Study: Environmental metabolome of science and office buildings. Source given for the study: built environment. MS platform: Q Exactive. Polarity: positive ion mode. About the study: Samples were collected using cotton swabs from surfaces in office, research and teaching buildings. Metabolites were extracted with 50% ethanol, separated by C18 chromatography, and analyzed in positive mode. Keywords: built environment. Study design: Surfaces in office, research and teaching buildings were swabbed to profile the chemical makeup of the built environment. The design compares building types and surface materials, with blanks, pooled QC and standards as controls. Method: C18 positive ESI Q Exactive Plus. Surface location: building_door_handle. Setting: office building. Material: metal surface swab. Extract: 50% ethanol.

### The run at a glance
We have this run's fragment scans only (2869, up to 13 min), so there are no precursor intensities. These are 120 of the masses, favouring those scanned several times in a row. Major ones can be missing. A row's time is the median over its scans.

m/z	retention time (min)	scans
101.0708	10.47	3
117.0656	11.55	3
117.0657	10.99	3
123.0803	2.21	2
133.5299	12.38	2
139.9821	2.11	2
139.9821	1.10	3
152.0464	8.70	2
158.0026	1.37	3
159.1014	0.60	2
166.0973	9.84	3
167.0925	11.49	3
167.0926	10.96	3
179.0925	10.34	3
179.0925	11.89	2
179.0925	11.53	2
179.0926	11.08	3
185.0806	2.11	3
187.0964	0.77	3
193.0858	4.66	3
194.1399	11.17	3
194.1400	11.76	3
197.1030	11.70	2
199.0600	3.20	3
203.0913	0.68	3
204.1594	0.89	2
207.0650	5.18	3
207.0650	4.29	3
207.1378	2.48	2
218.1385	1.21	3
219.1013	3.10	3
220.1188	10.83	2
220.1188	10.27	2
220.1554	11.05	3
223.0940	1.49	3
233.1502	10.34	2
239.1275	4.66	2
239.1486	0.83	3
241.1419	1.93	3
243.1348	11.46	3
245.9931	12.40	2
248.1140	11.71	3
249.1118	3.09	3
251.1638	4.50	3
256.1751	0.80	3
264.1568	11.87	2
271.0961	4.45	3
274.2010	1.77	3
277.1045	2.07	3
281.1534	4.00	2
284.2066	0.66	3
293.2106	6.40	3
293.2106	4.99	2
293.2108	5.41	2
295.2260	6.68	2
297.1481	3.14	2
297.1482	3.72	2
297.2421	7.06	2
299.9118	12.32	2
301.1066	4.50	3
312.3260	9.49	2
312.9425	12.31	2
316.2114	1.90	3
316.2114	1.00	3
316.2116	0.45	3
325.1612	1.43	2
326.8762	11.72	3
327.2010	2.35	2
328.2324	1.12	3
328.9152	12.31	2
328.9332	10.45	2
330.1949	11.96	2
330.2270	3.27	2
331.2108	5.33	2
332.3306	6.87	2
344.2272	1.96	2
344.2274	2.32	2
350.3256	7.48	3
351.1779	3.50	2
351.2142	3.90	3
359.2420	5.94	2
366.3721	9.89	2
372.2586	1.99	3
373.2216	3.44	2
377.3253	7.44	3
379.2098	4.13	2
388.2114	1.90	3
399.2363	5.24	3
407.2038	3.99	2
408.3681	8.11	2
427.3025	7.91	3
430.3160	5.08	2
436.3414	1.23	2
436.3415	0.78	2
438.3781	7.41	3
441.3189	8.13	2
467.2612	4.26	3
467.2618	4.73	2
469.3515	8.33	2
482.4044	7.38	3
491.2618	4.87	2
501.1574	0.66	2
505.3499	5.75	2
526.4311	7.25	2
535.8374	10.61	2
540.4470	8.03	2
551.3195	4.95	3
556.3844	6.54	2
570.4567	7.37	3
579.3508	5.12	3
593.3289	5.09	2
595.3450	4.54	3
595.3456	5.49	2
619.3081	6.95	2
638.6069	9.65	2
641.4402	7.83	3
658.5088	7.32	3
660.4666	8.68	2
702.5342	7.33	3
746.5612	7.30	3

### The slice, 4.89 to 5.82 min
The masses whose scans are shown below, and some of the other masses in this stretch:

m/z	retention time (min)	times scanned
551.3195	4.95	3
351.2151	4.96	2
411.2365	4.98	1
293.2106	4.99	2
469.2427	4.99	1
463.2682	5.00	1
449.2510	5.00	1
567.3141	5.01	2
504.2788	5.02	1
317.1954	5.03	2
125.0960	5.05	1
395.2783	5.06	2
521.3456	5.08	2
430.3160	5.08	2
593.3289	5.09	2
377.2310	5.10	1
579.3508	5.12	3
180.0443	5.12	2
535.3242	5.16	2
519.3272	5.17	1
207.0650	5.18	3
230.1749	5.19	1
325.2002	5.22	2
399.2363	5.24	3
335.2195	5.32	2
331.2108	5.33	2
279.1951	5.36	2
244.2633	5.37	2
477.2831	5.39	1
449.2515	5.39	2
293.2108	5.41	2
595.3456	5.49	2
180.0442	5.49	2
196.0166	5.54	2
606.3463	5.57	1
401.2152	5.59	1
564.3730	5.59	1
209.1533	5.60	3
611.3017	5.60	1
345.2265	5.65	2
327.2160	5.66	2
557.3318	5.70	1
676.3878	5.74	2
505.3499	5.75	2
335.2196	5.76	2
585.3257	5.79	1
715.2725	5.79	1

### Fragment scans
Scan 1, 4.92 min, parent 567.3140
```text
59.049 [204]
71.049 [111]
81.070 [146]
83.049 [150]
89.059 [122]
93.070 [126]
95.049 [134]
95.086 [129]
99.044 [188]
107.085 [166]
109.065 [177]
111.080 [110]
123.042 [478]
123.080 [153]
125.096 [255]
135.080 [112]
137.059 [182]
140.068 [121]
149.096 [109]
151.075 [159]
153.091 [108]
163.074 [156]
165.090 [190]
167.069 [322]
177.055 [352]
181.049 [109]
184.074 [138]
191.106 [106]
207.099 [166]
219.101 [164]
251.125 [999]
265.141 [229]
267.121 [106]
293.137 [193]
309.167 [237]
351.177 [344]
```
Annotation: Best ion formula, uncertain: C28H48NaO10+. The call may need more than this one scan.
Peak assignments: m/z 59.049 C3H7O+; m/z 71.049 C4H7O+; m/z 81.070 C6H9+; m/z 83.049 C5H7O+; m/z 89.059 C4H9O2+; m/z 93.070 C7H9+; m/z 95.049 C6H7O+; m/z 95.086 C7H11+; m/z 99.044 C5H7O2+; m/z 107.085 C8H11+; m/z 109.065 C7H9O+; m/z 111.080 C7H11O+; m/z 123.042 C5H8NaO2+; m/z 123.080 C8H11O+; m/z 125.096 C8H13O+; m/z 135.080 C9H11O+; m/z 137.059 C8H9O2+; m/z 149.096 C10H13O+; m/z 151.075 C9H11O2+; m/z 153.091 C9H13O2+; m/z 165.090 C10H13O2+; m/z 167.069 C9H11O3+; m/z 177.055 C10H9O3+; m/z 181.049 C9H9O4+; m/z 191.106 C12H15O2+; m/z 207.099 C10H16NaO3+; m/z 219.101 C13H15O3+; m/z 251.125 C12H20NaO4+; m/z 265.141 C13H22NaO4+; m/z 267.121 C12H20NaO5+; m/z 309.167 C15H26NaO5+; m/z 351.177 C17H28NaO6+

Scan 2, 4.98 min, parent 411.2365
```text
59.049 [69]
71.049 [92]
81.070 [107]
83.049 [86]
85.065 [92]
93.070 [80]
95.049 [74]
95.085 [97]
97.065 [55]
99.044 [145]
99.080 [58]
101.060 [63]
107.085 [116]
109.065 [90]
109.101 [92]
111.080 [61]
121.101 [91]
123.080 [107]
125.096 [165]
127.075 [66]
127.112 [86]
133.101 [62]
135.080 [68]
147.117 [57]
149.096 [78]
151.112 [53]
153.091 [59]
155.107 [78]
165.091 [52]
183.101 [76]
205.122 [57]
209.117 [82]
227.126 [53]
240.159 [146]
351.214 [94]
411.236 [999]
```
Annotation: Best ion formula, uncertain: C22H35O7+. Another ion of the same compound would help confirm this.
Peak assignments: m/z 59.049 C3H7O+; m/z 71.049 C4H7O+; m/z 81.070 C6H9+; m/z 83.049 C5H7O+; m/z 85.065 C5H9O+; m/z 93.070 C7H9+; m/z 95.049 C6H7O+; m/z 95.085 C7H11+; m/z 97.065 C6H9O+; m/z 99.044 C5H7O2+; m/z 99.080 C6H11O+; m/z 101.060 C5H9O2+; m/z 107.085 C8H11+; m/z 109.065 C7H9O+; m/z 109.101 C8H13+; m/z 111.080 C7H11O+; m/z 121.101 C9H13+; m/z 123.080 C8H11O+; m/z 125.096 C8H13O+; m/z 127.075 C7H11O2+; m/z 127.112 C8H15O+; m/z 133.101 C10H13+; m/z 135.080 C9H11O+; m/z 147.117 C11H15+; m/z 149.096 C10H13O+; m/z 151.112 C10H15O+; m/z 153.091 C9H13O2+; m/z 155.107 C9H15O2+; m/z 165.091 C10H13O2+; m/z 183.101 C10H15O3+; m/z 205.122 C13H17O2+; m/z 209.117 C12H17O3+; m/z 411.236 C22H35O7+ (precursor)

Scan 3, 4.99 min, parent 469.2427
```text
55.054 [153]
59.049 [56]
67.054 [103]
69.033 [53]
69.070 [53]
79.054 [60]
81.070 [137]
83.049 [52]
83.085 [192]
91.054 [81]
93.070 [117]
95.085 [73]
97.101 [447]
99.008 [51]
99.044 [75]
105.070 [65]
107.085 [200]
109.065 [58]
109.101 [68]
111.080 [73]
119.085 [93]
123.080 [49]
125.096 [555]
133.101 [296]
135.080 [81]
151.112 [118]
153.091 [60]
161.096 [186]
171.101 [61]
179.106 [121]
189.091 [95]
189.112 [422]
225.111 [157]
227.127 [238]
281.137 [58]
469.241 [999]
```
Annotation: Best ion formula, uncertain: C24H37O9+.
Peak assignments: m/z 55.054 C4H7+; m/z 59.049 C3H7O+; m/z 67.054 C5H7+; m/z 69.033 C4H5O+; m/z 69.070 C5H9+; m/z 79.054 C6H7+; m/z 81.070 C6H9+; m/z 83.049 C5H7O+; m/z 83.085 C6H11+; m/z 91.054 C7H7+; m/z 93.070 C7H9+; m/z 95.085 C7H11+; m/z 97.101 C7H13+; m/z 99.008 C4H3O3+; m/z 99.044 C5H7O2+; m/z 105.070 C8H9+; m/z 107.085 C8H11+; m/z 109.065 C7H9O+; m/z 109.101 C8H13+; m/z 111.080 C7H11O+; m/z 119.085 C9H11+; m/z 123.080 C8H11O+; m/z 125.096 C8H13O+; m/z 133.101 C10H13+; m/z 135.080 C9H11O+; m/z 151.112 C10H15O+; m/z 153.091 C9H13O2+; m/z 161.096 C11H13O+; m/z 171.101 C9H15O3+; m/z 179.106 C11H15O2+; m/z 189.091 C12H13O2+; m/z 189.112 C9H17O4+; m/z 225.111 C12H17O4+; m/z 227.127 C12H19O4+; m/z 281.137 C15H21O5+ (C9H16O4 lost); m/z 469.241 C24H37O9+ (precursor)

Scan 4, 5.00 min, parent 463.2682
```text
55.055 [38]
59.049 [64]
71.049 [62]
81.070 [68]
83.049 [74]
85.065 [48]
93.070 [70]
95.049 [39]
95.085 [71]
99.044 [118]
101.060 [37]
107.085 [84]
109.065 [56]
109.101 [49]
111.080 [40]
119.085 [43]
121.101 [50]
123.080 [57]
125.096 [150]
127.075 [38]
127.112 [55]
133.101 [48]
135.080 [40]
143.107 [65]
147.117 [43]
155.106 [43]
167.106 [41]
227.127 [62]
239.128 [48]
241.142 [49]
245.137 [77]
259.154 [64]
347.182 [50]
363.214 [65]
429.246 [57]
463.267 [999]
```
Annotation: Ranked ion formulas (unconfirmed): C26H39O7+ 0.71. Top candidate: [M+H]+ of C26H38O7. Assuming C26H39O7+: fragments: 259.154 C13H23O5+, 245.137 C12H21O5+, 241.142 C13H21O4+, 239.128 C13H19O4+, 227.127 C12H19O4+, 167.106 C10H15O2+, 155.106 C9H15O2+, 147.117 C11H15+, 143.107 C8H15O2+, 135.080 C9H11O+, 133.101 C10H13+, 127.112 C8H15O+, 127.075 C7H11O2+, 125.096 C8H13O+, 123.080 C8H11O+, 121.101 C9H13+, 119.085 C9H11+, 111.080 C7H11O+, 109.101 C8H13+, 109.065 C7H9O+, 107.085 C8H11+, 101.060 C5H9O2+, 99.044 C5H7O2+, 95.085 C7H11+, 95.049 C6H7O+, 93.070 C7H9+, 85.065 C5H9O+, 83.049 C5H7O+, 81.070 C6H9+, 71.049 C4H7O+, 59.049 C3H7O+, 55.055 C4H7+. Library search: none.

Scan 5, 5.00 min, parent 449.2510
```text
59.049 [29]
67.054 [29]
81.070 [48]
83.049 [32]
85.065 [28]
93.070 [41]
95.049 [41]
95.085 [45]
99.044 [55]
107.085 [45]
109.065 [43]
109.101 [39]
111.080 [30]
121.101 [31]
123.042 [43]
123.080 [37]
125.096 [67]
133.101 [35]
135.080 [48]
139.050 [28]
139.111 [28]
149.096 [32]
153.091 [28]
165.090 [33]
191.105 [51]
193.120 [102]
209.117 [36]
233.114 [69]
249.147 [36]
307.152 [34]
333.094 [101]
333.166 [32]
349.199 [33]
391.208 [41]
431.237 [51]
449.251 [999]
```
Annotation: C23H38NaO7+; most likely C23H38O7 as [M+Na]+. No structure assigned. A better scan would help confirm this.
Peak assignments: m/z 59.049 C3H7O+; m/z 67.054 C5H7+; m/z 81.070 C6H9+; m/z 83.049 C5H7O+; m/z 85.065 C5H9O+; m/z 93.070 C7H9+; m/z 95.049 C6H7O+; m/z 95.085 C7H11+; m/z 99.044 C5H7O2+; m/z 107.085 C8H11+; m/z 109.065 C7H9O+; m/z 109.101 C8H13+; m/z 111.080 C7H11O+; m/z 121.101 C9H13+; m/z 123.042 C5H8NaO2+; m/z 123.080 C8H11O+; m/z 125.096 C8H13O+; m/z 133.101 C10H13+; m/z 135.080 C9H11O+; m/z 139.111 C9H15O+; m/z 149.096 C10H13O+; m/z 153.091 C9H13O2+; m/z 165.090 C10H13O2+; m/z 191.105 C10H16NaO2+; m/z 193.120 C10H18NaO2+; m/z 209.117 C12H17O3+; m/z 233.114 C12H18NaO3+; m/z 249.147 C13H22NaO3+; m/z 307.152 C15H24NaO5+ (C8H14O2 lost); m/z 333.166 C17H26NaO5+ (C6H12O2 lost); m/z 349.199 C18H30NaO5+ (C5H8O2 lost); m/z 391.208 C20H32NaO6+ (C3H6O lost); m/z 449.251 C23H38NaO7+ (precursor)

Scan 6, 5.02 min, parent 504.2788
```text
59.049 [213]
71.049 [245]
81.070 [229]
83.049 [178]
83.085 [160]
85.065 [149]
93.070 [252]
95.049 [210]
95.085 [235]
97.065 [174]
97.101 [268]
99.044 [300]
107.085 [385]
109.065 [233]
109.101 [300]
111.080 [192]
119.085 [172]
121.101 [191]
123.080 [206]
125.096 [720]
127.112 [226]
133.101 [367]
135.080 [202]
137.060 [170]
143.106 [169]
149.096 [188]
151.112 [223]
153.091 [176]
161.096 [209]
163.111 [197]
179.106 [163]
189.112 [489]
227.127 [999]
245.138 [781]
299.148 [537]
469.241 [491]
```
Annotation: C24H42NO10+; most likely C24H38O10 as [M+NH4]+. No structure assigned. A better scan would help confirm this.
Peak assignments: m/z 59.049 C3H7O+; m/z 71.049 C4H7O+; m/z 81.070 C6H9+; m/z 83.049 C5H7O+; m/z 83.085 C6H11+; m/z 85.065 C5H9O+; m/z 93.070 C7H9+; m/z 95.049 C6H7O+; m/z 95.085 C7H11+; m/z 97.065 C6H9O+; m/z 97.101 C7H13+; m/z 99.044 C5H7O2+; m/z 107.085 C8H11+; m/z 109.065 C7H9O+; m/z 109.101 C8H13+; m/z 111.080 C7H11O+; m/z 119.085 C9H11+; m/z 121.101 C9H13+; m/z 123.080 C8H11O+; m/z 125.096 C8H13O+; m/z 127.112 C8H15O+; m/z 133.101 C10H13+; m/z 135.080 C9H11O+; m/z 137.060 C8H9O2+; m/z 143.106 C8H15O2+; m/z 149.096 C10H13O+; m/z 151.112 C10H15O+; m/z 153.091 C9H13O2+; m/z 161.096 C11H13O+; m/z 163.111 C11H15O+; m/z 179.106 C11H15O2+; m/z 189.112 C9H17O4+; m/z 227.127 C12H19O4+; m/z 245.138 C12H21O5+; m/z 299.148 C15H23O6+; m/z 469.241 C24H37O9+ (H2O + NH3 lost)

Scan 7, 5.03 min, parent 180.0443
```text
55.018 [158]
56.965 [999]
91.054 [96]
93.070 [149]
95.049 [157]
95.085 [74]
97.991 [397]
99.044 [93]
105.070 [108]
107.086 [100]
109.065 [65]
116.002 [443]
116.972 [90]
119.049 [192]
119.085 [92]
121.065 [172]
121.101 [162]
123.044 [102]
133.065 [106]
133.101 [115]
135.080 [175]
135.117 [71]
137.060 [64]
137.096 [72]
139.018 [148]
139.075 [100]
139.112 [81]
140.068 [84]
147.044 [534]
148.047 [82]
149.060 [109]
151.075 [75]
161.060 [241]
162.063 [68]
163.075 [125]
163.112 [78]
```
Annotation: By mass alone: 105.070 C8H9+, 55.018 C3H3O+. No formula scored well. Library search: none.

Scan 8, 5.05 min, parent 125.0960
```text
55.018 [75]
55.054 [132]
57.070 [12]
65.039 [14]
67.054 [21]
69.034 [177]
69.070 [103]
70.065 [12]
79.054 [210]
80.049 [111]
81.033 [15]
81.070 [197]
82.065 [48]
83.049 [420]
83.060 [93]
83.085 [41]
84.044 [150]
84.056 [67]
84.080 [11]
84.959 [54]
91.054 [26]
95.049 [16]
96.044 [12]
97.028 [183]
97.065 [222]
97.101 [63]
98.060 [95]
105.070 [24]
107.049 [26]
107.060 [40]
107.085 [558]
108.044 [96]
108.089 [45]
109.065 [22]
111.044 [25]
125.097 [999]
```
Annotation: C8H13O+; most likely C8H12O as [M+H]+. No structure assigned.
Chance of each structure for C8H12O [M+H]+: 2,4-dimethylcyclohex-2-en-1-one, CC1=CC(C)CCC1=O: 3%; 3,4-dimethylcyclohex-2-en-1-one, CC1=CC(=O)CCC1C: 3%; 1-(5-methylcyclopenten-1-yl)ethanone, CC(=O)C1=CCCC1C: 3%; 2,3-Dimethyl-2-cyclohexen-1-one, CC1=C(C)C(=O)CCC1: 3%; none of these: 88%
Peak assignments: m/z 55.018 C3H3O+ (C5H10 lost); m/z 55.054 C4H7+ (C4H6O lost); m/z 69.034 C4H5O+ (C4H8 lost); m/z 69.070 C5H9+ (C3H4O lost); m/z 79.054 C6H7+ (C2H6O lost); m/z 81.070 C6H9+ (C2H4O lost); m/z 83.049 C5H7O+ (C3H6 lost); m/z 83.085 C6H11+ (C2H2O lost); m/z 91.054 C7H7+; m/z 97.065 C6H9O+ (C2H4 lost); m/z 97.101 C7H13+ (CO lost); m/z 107.085 C8H11+ (H2O lost); m/z 125.097 C8H13O+ (precursor)

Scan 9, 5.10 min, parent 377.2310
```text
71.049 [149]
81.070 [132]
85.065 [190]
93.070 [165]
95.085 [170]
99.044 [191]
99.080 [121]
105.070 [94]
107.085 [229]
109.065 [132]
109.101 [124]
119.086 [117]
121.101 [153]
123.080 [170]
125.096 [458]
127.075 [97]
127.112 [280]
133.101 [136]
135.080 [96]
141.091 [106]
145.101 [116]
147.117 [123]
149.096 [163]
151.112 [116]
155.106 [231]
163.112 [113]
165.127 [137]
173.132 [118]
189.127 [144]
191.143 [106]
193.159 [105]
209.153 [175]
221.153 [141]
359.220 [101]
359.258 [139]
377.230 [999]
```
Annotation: Best ion formula, uncertain: C22H33O5+.
Peak assignments: m/z 71.049 C4H7O+; m/z 81.070 C6H9+; m/z 85.065 C5H9O+; m/z 93.070 C7H9+; m/z 95.085 C7H11+; m/z 99.044 C5H7O2+; m/z 99.080 C6H11O+; m/z 105.070 C8H9+; m/z 107.085 C8H11+; m/z 109.065 C7H9O+; m/z 109.101 C8H13+; m/z 119.086 C9H11+; m/z 121.101 C9H13+; m/z 123.080 C8H11O+; m/z 125.096 C8H13O+; m/z 127.075 C7H11O2+; m/z 127.112 C8H15O+; m/z 133.101 C10H13+; m/z 135.080 C9H11O+; m/z 141.091 C8H13O2+; m/z 145.101 C11H13+; m/z 147.117 C11H15+; m/z 149.096 C10H13O+; m/z 151.112 C10H15O+; m/z 155.106 C9H15O2+; m/z 163.112 C11H15O+; m/z 165.127 C11H17O+; m/z 173.132 C13H17+; m/z 189.127 C13H17O+ (C9H16O4 lost); m/z 191.143 C13H19O+ (C9H14O4 lost); m/z 193.159 C13H21O+ (C9H12O4 lost); m/z 209.153 C13H21O2+ (C9H12O3 lost); m/z 221.153 C14H21O2+ (C8H12O3 lost); m/z 359.220 C22H31O4+ (H2O lost); m/z 377.230 C22H33O5+ (precursor)

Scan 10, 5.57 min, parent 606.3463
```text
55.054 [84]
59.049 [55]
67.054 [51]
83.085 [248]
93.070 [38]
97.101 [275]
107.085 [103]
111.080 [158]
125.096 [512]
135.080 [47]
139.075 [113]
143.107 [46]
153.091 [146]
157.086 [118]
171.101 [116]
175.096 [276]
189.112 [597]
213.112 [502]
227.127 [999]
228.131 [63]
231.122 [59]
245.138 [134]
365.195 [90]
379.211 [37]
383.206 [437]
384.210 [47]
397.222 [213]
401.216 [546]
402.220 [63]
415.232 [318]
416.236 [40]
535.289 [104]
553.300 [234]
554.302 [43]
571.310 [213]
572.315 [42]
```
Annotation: Best ion formula, uncertain: C29H52NO12+.
Peak assignments: m/z 55.054 C4H7+; m/z 59.049 C3H7O+; m/z 67.054 C5H7+; m/z 83.085 C6H11+; m/z 97.101 C7H13+; m/z 107.085 C8H11+; m/z 111.080 C7H11O+; m/z 125.096 C8H13O+; m/z 135.080 C9H11O+; m/z 139.075 C8H11O2+; m/z 143.107 C8H15O2+; m/z 153.091 C9H13O2+; m/z 157.086 C8H13O3+; m/z 171.101 C9H15O3+; m/z 175.096 C8H15O4+; m/z 189.112 C9H17O4+; m/z 213.112 C11H17O4+; m/z 227.127 C12H19O4+; m/z 231.122 C11H19O5+; m/z 245.138 C12H21O5+; m/z 383.206 C20H31O7+; m/z 397.222 C21H33O7+; m/z 401.216 C20H33O8+; m/z 415.232 C21H35O8+ (C8H17NO4 lost); m/z 535.289 C29H43O9+; m/z 553.300 C29H45O10+ (2 H2O + NH3 lost); m/z 571.310 C29H47O11+ (H2O + NH3 lost)

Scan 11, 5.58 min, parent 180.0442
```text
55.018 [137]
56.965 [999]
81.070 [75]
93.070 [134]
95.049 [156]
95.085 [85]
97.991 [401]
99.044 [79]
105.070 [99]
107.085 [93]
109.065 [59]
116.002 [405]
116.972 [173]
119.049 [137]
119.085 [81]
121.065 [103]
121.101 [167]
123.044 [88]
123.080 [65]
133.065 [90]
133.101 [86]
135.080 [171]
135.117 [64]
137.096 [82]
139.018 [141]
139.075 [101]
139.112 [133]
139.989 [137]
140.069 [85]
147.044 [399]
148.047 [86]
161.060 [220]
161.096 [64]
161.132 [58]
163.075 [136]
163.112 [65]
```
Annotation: By mass alone: 105.070 C8H9+, 55.018 C3H3O+. No formula scored well. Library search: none.

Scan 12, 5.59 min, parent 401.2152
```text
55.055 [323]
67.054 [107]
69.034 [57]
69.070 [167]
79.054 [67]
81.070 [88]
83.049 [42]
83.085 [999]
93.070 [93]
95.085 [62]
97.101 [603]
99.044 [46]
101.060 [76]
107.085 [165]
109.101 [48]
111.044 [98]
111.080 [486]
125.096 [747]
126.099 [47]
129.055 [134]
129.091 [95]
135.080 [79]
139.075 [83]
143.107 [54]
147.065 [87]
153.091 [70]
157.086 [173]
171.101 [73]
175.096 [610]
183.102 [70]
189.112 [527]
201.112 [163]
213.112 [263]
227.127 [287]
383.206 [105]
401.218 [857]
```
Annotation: Best ion formula, uncertain: C20H33O8+.
Peak assignments: m/z 55.055 C4H7+; m/z 67.054 C5H7+; m/z 69.034 C4H5O+; m/z 69.070 C5H9+; m/z 79.054 C6H7+; m/z 81.070 C6H9+; m/z 83.049 C5H7O+; m/z 83.085 C6H11+; m/z 93.070 C7H9+; m/z 95.085 C7H11+; m/z 97.101 C7H13+; m/z 99.044 C5H7O2+; m/z 101.060 C5H9O2+; m/z 107.085 C8H11+; m/z 109.101 C8H13+; m/z 111.044 C6H7O2+; m/z 111.080 C7H11O+; m/z 125.096 C8H13O+; m/z 129.055 C6H9O3+; m/z 129.091 C7H13O2+; m/z 135.080 C9H11O+; m/z 139.075 C8H11O2+; m/z 143.107 C8H15O2+; m/z 147.065 C6H11O4+; m/z 153.091 C9H13O2+; m/z 157.086 C8H13O3+; m/z 171.101 C9H15O3+; m/z 175.096 C8H15O4+; m/z 183.102 C10H15O3+; m/z 189.112 C9H17O4+; m/z 201.112 C10H17O4+; m/z 213.112 C11H17O4+ (C9H16O4 lost); m/z 227.127 C12H19O4+ (C8H14O4 lost); m/z 383.206 C20H31O7+ (H2O lost); m/z 401.218 C20H33O8+ (precursor)

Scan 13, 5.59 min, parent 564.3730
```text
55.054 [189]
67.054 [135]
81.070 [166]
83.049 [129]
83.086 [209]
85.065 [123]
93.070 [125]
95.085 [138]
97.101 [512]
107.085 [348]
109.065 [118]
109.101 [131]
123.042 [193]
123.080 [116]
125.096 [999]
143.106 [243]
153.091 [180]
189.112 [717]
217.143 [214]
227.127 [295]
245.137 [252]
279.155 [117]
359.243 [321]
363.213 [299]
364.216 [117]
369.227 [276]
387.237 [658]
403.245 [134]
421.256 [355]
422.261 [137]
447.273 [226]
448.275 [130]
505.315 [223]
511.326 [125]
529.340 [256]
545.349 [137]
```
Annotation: Best ion formula, uncertain: C28H54NO10+.
Peak assignments: m/z 55.054 C4H7+; m/z 67.054 C5H7+; m/z 81.070 C6H9+; m/z 83.049 C5H7O+; m/z 83.086 C6H11+; m/z 85.065 C5H9O+; m/z 93.070 C7H9+; m/z 95.085 C7H11+; m/z 97.101 C7H13+; m/z 107.085 C8H11+; m/z 109.065 C7H9O+; m/z 109.101 C8H13+; m/z 123.080 C8H11O+; m/z 125.096 C8H13O+; m/z 143.106 C8H15O2+; m/z 153.091 C9H13O2+; m/z 189.112 C9H17O4+; m/z 217.143 C11H21O4+; m/z 227.127 C12H19O4+; m/z 245.137 C12H21O5+; m/z 359.243 C19H35O6+; m/z 387.237 C20H35O7+ (C8H19NO3 lost); m/z 447.273 C26H39O6+; m/z 511.326 C28H47O8+ (2 H2O + NH3 lost)

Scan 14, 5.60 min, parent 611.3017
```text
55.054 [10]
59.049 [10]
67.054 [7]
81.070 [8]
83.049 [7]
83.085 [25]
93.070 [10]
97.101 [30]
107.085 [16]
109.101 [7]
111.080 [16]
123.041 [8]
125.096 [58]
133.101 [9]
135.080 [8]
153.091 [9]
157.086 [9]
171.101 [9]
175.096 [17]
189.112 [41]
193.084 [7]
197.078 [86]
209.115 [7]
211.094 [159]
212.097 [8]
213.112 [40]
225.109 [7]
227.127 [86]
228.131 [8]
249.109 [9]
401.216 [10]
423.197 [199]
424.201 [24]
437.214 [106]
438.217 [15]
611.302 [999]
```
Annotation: Best ion formula, uncertain: C29H48NaO12+.
Peak assignments: m/z 55.054 C4H7+; m/z 59.049 C3H7O+; m/z 81.070 C6H9+; m/z 83.085 C6H11+; m/z 93.070 C7H9+; m/z 97.101 C7H13+; m/z 107.085 C8H11+; m/z 111.080 C7H11O+; m/z 125.096 C8H13O+; m/z 133.101 C10H13+; m/z 153.091 C9H13O2+; m/z 157.086 C8H13O3+; m/z 171.101 C9H15O3+; m/z 175.096 C8H15O4+; m/z 189.112 C9H17O4+; m/z 197.078 C8H14NaO4+; m/z 211.094 C9H16NaO4+; m/z 213.112 C11H17O4+; m/z 227.127 C12H19O4+; m/z 249.109 C12H18NaO4+; m/z 401.216 C20H33O8+; m/z 423.197 C20H32NaO8+ (C9H16O4 lost); m/z 437.214 C21H34NaO8+ (C8H14O4 lost); m/z 611.302 C29H48NaO12+ (precursor)

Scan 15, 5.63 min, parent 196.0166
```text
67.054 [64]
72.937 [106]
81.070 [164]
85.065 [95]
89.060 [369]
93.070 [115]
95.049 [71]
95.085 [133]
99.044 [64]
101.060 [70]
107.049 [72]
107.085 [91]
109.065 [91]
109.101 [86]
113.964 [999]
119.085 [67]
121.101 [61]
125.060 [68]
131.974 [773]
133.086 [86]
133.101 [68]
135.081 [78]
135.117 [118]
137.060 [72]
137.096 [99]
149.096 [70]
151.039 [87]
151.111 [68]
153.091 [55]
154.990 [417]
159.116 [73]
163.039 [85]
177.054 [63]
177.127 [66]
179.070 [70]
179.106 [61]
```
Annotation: Reads as iron adduct ion (FeC6H10N3O+).

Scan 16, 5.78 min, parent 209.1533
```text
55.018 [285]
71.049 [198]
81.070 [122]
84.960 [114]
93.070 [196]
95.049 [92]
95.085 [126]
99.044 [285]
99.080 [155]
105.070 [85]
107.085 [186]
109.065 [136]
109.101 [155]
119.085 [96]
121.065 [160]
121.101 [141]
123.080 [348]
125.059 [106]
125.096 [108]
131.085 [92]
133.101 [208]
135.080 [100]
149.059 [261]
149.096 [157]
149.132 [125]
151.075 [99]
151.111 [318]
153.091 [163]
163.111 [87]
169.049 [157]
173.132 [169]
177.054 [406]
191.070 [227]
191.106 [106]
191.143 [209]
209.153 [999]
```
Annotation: The ion is C13H21O2+.
Peak assignments: m/z 55.018 C3H3O+ (C10H18O lost); m/z 71.049 C4H7O+ (C9H14O lost); m/z 81.070 C6H9+ (C7H12O2 lost); m/z 93.070 C7H9+ (C6H12O2 lost); m/z 95.049 C6H7O+ (C7H14O lost); m/z 95.085 C7H11+ (C6H10O2 lost); m/z 99.044 C5H7O2+ (C8H14 lost); m/z 99.080 C6H11O+ (C7H10O lost); m/z 105.070 C8H9+ (C5H12O2 lost); m/z 107.085 C8H11+ (C5H10O2 lost); m/z 109.065 C7H9O+ (C6H12O lost); m/z 109.101 C8H13+ (C5H8O2 lost); m/z 119.085 C9H11+ (C4H10O2 lost); m/z 121.065 C8H9O+ (C5H12O lost); m/z 121.101 C9H13+ (C4H8O2 lost); m/z 123.080 C8H11O+ (C5H10O lost); m/z 125.059 C7H9O2+ (C6H12 lost); m/z 125.096 C8H13O+ (C5H8O lost); m/z 131.085 C10H11+; m/z 133.101 C10H13+ (C3H8O2 lost); m/z 135.080 C9H11O+ (C4H10O lost); m/z 149.096 C10H13O+ (C3H8O lost); m/z 149.132 C11H17+ (C2H4O2 lost); m/z 151.075 C9H11O2+ (C4H10 lost); m/z 151.111 C10H15O+ (C3H6O lost); m/z 153.091 C9H13O2+ (C4H8 lost); m/z 163.111 C11H15O+ (C2H6O lost); m/z 173.132 C13H17+ (2 H2O lost); m/z 191.143 C13H19O+ (H2O lost); m/z 209.153 C13H21O2+ (precursor)

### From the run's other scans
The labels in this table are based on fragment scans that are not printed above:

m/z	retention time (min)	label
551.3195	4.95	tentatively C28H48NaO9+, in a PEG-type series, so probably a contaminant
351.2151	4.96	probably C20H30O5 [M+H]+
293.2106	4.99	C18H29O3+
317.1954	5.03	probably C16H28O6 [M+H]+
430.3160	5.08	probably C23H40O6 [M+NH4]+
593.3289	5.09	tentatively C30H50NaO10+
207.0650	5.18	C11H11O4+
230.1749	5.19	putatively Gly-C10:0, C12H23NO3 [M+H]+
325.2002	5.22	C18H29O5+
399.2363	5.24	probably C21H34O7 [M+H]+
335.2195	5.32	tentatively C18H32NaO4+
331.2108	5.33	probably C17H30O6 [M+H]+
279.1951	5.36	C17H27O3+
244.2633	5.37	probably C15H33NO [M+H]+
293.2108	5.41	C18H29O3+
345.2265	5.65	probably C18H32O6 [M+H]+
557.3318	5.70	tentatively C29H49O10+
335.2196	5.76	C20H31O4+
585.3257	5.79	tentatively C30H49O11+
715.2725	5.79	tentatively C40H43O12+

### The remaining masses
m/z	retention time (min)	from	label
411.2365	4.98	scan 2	tentatively C22H35O7+
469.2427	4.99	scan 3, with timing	probably [M+H-H2O]+ of the molecule that gives 504.2788 (C24H38O10)
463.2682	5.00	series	likely an ethoxylated polymer, one of a series 44.026 Da apart in neutral mass
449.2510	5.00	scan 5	probably C23H38O7 [M+Na]+
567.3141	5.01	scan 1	tentatively C28H48NaO10+
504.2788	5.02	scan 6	probably C24H38O10 [M+NH4]+
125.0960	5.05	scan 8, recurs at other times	probably C8H12O [M+H]+ (perhaps background, or a peak's tail)
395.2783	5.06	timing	probably [M+H-H2O]+ of the molecule that gives 430.3160 (C23H40O6)
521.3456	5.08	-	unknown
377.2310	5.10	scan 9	tentatively C22H33O5+
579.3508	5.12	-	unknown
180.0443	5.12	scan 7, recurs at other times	unknown (perhaps background, or a peak's tail)
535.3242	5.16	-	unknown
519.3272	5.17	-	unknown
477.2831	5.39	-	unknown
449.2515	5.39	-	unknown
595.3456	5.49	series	likely an ethoxylated polymer, one of a series 44.026 Da apart in neutral mass
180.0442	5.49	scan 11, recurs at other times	unknown (perhaps background, or a peak's tail)
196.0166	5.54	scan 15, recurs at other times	probably an iron adduct ion (perhaps background, or a peak's tail)
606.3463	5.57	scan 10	tentatively C29H52NO12+
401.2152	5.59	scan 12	tentatively C20H33O8+
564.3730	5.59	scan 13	tentatively C28H54NO10+
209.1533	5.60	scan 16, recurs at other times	C13H21O2+ (perhaps background, or a peak's tail)
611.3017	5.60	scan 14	tentatively C29H48NaO12+
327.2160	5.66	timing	probably [M+H-H2O]+ of the molecule that gives 345.2265 (C18H32O6)
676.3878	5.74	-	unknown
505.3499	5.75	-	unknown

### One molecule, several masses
- At 5.02 min, 2 masses probably come from one molecule, C24H38O10: 504.2788 [M+NH4]+ and 469.2427 [M+H-H2O]+.
- At 5.08 min, 2 masses probably come from one molecule, C23H40O6: 430.3160 [M+NH4]+ and 395.2783 [M+H-H2O]+.
- At 5.65 min, 2 masses probably come from one molecule, C18H32O6: 345.2265 [M+H]+ and 327.2160 [M+H-H2O]+.